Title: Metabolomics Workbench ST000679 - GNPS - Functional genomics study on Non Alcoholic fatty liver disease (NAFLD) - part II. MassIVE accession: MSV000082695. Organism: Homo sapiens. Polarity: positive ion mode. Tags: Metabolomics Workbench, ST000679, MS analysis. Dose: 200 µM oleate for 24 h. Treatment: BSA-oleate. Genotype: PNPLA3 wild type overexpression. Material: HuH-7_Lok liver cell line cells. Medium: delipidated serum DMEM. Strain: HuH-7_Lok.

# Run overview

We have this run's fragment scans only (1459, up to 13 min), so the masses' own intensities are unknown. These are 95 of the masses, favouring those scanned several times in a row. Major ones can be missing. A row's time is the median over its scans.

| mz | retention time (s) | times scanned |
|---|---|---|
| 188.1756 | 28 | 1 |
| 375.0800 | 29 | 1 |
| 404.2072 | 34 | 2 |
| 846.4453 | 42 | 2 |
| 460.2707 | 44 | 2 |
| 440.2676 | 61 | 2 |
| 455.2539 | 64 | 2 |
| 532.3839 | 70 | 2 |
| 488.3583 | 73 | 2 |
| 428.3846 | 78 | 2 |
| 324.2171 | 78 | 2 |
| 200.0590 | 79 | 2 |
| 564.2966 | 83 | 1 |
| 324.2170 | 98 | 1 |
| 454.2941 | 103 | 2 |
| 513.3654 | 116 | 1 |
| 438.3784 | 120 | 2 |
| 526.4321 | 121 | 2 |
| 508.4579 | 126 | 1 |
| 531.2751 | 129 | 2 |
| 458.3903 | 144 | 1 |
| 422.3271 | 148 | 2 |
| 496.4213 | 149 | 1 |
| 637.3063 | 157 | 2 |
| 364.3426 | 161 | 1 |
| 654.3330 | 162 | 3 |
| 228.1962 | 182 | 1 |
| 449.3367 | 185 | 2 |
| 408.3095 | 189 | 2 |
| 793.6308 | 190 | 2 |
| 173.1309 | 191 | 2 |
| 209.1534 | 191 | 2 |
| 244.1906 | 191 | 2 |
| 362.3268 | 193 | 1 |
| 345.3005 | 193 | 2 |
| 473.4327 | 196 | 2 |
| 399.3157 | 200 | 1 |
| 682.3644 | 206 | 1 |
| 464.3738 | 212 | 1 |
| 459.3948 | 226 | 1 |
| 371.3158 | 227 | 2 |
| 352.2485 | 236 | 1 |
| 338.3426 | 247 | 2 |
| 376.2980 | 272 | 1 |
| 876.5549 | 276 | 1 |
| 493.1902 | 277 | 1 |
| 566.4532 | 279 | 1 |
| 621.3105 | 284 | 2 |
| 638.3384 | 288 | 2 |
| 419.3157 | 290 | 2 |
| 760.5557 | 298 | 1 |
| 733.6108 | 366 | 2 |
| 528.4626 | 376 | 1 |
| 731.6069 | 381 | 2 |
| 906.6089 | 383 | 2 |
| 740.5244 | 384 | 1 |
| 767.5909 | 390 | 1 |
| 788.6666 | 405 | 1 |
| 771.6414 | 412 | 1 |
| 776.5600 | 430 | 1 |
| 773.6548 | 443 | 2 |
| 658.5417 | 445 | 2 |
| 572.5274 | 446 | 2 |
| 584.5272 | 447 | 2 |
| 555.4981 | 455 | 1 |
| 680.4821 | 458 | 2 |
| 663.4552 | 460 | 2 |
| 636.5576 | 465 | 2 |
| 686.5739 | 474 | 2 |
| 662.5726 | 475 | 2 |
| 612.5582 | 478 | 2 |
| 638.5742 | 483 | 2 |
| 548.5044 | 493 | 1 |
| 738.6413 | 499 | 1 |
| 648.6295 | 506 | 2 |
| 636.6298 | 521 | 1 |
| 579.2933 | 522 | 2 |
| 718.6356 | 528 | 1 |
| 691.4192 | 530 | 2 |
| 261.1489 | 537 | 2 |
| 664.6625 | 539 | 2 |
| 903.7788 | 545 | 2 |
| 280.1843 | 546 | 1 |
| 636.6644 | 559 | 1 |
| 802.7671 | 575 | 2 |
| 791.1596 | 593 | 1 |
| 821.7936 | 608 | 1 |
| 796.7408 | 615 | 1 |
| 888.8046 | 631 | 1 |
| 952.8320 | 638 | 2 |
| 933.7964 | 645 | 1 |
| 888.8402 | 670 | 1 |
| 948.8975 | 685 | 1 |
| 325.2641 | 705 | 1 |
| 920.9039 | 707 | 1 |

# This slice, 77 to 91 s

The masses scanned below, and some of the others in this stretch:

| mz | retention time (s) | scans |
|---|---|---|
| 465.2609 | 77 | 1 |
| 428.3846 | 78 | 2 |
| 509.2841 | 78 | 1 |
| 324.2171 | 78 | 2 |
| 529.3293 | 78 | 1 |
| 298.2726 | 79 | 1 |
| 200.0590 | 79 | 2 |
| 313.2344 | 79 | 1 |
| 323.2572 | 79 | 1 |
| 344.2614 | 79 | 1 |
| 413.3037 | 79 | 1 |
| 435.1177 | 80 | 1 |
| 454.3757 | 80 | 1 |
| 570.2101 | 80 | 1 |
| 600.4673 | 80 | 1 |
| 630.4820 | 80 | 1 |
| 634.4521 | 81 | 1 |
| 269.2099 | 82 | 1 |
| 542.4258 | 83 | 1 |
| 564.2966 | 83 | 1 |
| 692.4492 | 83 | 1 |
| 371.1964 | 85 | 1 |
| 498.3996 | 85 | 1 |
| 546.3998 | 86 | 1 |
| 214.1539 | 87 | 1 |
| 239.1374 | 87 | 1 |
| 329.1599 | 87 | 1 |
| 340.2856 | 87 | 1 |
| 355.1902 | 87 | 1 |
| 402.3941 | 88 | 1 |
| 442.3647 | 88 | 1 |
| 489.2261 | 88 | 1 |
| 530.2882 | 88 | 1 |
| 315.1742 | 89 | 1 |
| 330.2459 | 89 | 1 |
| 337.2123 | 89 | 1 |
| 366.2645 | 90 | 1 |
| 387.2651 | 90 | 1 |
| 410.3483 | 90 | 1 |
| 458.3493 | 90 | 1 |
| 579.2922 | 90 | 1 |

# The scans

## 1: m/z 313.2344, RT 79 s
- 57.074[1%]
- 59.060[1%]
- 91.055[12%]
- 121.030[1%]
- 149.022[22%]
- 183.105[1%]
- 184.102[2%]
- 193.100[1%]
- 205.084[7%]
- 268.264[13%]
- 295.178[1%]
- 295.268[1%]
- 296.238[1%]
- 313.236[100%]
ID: Tentative composition C16H34NaO4+. Another ion of the same compound would help confirm this.

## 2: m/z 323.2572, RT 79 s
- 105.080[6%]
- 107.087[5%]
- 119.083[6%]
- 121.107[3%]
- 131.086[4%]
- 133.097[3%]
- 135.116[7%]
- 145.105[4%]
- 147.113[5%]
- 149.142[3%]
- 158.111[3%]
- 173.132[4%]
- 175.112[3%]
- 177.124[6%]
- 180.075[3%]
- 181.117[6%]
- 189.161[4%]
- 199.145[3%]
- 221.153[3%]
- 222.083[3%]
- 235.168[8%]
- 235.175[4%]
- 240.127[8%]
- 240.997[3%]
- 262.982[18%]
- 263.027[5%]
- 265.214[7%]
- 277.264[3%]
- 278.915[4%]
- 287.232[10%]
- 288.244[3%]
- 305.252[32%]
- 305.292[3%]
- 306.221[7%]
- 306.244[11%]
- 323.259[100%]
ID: Tentative composition C20H35O3+. A better scan would help confirm this.

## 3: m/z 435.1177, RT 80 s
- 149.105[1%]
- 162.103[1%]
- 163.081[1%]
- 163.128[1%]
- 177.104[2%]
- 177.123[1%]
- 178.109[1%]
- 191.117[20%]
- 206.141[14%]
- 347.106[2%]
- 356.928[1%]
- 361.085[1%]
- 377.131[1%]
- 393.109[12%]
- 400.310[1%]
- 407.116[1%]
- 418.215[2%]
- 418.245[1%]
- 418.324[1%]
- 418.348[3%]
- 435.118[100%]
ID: Likely CCN(CC)c1ccc(N=Nc2c(Cl)cc([N+](=O)[O-])cc2[N+](=O)[O-])c(NC(C)=O)c1 (C18H19ClN6O5, [M+H]+). Class: Benzene and substituted derivatives.
Ranked candidates for C18H19ClN6O5 [M+H]+: 0.75 CCN(CC)c1ccc(N=Nc2c(Cl)cc([N+](=O)[O-])cc2[N+](=O)[O-])c(NC(C)=O)c1; 0.25 none of these

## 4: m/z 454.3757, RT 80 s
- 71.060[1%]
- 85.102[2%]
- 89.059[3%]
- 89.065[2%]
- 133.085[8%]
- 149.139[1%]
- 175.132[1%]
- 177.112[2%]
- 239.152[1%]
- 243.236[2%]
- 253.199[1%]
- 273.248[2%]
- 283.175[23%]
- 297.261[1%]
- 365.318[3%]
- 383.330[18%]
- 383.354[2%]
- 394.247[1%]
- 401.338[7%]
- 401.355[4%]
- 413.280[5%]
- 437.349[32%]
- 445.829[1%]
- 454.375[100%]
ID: Ion C23H52NO7+, likely [M+NH4]+ of C23H48O7; structure open. Class: Organooxygen compounds. A better scan would help confirm this.
Ranked candidates for C23H48O7 [M+NH4]+: 0.32 CCCCCCCCCCCOCCOCCOCCOCCOCCOCCO; 0.03 CCCCCCCCCC(C)OCCOCCOCCOCCOCCOCCO (in silico); 0.65 none of these

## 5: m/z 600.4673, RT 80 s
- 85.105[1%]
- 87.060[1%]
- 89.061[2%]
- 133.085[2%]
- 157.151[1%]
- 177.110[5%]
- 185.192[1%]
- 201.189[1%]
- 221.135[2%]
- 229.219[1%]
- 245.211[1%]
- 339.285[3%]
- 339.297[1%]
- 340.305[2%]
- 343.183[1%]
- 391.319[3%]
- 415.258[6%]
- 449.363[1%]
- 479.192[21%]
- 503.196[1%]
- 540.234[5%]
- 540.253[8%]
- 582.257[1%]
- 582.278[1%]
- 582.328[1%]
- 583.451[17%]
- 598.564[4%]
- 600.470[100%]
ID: Tentative composition C30H66NO10+.

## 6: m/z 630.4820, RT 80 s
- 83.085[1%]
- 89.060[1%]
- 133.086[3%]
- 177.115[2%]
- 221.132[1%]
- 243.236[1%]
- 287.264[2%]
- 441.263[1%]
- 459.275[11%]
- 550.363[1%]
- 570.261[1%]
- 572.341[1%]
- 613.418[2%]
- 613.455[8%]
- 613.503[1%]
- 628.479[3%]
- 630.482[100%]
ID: Ranked ion formulas (unconfirmed): C37H64N3O5+ 0.28. Precursor loses NH3 to 613.455. By mass alone: 133.086 C6H13O3+, 89.060 C4H9O2+.

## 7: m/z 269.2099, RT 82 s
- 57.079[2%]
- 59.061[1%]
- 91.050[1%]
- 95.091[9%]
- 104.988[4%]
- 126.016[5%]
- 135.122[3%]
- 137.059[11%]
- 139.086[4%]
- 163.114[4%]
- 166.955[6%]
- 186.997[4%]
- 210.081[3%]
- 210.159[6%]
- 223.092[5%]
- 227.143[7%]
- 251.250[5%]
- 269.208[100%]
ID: Tentative composition C14H30NaO3+. Another ion of the same compound would help confirm this.

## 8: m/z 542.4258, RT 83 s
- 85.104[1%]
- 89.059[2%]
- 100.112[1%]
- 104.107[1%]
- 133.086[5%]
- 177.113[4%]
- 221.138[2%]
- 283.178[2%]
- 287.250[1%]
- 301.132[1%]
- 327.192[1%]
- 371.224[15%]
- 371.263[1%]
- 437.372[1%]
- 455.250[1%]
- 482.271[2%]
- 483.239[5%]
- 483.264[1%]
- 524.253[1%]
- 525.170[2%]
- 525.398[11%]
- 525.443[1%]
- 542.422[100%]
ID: Precursor loses NH3 to 525.398. By mass alone: 100.112 C6H14N+.

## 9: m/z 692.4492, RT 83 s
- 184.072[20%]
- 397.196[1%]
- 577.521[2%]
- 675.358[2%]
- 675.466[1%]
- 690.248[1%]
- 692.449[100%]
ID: Tentative composition C35H67NO10P+.

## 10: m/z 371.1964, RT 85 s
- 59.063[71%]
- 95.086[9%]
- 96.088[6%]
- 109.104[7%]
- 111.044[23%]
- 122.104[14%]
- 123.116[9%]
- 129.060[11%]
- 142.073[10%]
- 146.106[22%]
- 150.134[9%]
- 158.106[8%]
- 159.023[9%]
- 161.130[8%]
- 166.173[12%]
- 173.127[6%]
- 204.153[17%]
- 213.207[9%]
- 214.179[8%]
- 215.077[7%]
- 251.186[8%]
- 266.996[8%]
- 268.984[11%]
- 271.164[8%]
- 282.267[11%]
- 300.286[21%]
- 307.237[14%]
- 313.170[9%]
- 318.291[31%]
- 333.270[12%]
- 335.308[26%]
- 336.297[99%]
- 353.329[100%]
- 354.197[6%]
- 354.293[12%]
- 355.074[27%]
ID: By mass alone: 123.116 C9H15+, 111.044 C6H7O2+, 95.086 C7H11+.

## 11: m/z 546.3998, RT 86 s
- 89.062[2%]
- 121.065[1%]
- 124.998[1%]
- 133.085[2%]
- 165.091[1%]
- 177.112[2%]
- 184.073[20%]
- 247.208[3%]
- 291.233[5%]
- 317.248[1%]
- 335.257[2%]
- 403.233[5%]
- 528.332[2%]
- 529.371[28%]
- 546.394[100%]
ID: Precursor loses NH3 to 529.371.

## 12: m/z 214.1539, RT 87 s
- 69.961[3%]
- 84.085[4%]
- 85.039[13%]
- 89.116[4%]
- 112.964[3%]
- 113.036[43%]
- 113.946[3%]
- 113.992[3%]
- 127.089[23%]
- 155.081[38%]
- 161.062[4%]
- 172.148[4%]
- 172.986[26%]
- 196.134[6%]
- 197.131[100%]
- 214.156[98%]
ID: Precursor loses C3H9N to 155.081. By mass alone: 85.039 C3H5N2O+.

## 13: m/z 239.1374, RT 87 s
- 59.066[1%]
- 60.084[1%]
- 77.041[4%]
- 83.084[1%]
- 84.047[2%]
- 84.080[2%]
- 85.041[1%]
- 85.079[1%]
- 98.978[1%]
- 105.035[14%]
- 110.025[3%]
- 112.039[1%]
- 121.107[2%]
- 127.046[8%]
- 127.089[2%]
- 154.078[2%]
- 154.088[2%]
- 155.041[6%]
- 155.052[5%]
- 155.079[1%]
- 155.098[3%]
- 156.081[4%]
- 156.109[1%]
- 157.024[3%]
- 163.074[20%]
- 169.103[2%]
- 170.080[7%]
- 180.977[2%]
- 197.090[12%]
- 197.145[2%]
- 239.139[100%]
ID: Precursor loses C3H6 to 197.090. By mass alone: 84.080 C5H10N+.

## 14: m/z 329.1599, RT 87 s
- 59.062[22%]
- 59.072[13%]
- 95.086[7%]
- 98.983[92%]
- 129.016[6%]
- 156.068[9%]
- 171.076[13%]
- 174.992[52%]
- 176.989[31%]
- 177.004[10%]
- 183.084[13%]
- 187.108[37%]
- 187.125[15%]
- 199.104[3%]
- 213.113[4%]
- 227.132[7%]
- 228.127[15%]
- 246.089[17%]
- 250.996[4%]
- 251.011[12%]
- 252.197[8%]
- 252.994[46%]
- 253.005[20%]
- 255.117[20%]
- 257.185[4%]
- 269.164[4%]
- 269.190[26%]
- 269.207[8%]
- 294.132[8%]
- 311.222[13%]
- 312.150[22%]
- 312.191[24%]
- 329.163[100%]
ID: By mass alone: 171.076 C7H11N2O3+, 95.086 C7H11+.

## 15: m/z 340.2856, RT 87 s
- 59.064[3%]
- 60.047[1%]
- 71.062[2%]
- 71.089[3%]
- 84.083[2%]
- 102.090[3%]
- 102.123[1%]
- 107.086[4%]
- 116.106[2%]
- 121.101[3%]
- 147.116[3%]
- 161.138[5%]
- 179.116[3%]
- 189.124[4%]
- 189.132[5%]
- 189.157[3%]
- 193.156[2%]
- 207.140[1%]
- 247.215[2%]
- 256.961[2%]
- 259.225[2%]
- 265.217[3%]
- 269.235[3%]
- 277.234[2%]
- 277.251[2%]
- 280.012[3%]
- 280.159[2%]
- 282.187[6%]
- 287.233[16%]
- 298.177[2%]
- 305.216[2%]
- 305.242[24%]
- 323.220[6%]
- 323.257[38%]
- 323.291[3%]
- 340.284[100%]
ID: The ion is C20H38NO3+.

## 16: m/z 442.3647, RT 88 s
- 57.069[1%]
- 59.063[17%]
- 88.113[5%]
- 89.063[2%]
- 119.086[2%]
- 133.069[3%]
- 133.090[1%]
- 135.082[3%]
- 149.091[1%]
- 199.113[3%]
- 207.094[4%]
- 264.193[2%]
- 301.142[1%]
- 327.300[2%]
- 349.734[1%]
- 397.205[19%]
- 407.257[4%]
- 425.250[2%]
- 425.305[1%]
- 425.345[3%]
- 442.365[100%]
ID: By mass alone: 119.086 C9H11+, 88.113 C5H14N+, 57.069 C4H9+.

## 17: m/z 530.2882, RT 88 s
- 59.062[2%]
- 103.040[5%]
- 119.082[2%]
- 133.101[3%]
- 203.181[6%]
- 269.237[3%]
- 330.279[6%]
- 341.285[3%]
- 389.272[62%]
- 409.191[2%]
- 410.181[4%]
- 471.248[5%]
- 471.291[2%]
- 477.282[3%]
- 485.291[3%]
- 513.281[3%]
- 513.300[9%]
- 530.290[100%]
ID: Tentative composition C26H45NO8P+. A better scan would help confirm this.

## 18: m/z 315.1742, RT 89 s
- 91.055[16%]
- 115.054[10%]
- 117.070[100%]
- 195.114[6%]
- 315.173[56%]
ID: Assigned product ions: 117.070 C9H9+, 115.054 C9H7+, 91.055 C7H7+. Tentative composition C23H23O+.

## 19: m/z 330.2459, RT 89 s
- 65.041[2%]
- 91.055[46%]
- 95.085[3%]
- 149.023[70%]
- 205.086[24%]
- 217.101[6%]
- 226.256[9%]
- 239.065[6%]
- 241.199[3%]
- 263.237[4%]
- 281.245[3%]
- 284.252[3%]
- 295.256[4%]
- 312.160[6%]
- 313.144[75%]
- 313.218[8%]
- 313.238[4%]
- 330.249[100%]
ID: Precursor loses NH3 to 313.218. By mass alone: 91.055 C7H7+.

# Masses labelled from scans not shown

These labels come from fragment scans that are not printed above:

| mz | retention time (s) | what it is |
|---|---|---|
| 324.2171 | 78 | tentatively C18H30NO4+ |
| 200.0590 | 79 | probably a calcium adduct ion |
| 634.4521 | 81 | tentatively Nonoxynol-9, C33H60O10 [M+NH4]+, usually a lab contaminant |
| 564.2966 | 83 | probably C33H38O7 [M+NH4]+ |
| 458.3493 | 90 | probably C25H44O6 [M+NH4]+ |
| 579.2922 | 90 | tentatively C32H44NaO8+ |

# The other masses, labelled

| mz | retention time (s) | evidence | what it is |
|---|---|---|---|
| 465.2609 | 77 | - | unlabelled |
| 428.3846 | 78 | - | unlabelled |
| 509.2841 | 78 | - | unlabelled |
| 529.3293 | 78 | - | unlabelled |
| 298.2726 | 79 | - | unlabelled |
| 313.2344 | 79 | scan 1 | tentatively C16H34NaO4+ |
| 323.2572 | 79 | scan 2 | tentatively C20H35O3+ |
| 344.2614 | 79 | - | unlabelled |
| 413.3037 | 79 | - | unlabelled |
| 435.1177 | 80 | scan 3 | likely CCN(CC)c1ccc(N=Nc2c(Cl)cc([N+](=O)[O-])cc2[N+](=O)[O-])c(NC(C)=O)c1, C18H19ClN6O5 [M+H]+, usually a lab contaminant |
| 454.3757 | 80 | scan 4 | probably C23H48O7 [M+NH4]+ |
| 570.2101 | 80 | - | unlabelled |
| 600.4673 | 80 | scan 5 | tentatively C30H66NO10+ |
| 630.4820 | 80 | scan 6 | unlabelled |
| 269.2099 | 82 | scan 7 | tentatively C14H30NaO3+ |
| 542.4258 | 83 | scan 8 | unlabelled |
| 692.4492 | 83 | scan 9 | tentatively C35H67NO10P+ |
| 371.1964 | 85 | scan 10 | unlabelled |
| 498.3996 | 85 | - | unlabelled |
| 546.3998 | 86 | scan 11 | unlabelled |
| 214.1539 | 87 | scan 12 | unlabelled |
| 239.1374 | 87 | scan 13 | unlabelled |
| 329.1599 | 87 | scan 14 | unlabelled |
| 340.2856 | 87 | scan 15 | probably C20H38NO3+ |
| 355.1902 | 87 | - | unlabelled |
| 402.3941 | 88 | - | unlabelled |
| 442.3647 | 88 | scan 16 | unlabelled |
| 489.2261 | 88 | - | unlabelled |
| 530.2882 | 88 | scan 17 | tentatively C26H45NO8P+ |
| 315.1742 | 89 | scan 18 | tentatively C23H23O+ |
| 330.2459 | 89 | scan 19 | unlabelled |
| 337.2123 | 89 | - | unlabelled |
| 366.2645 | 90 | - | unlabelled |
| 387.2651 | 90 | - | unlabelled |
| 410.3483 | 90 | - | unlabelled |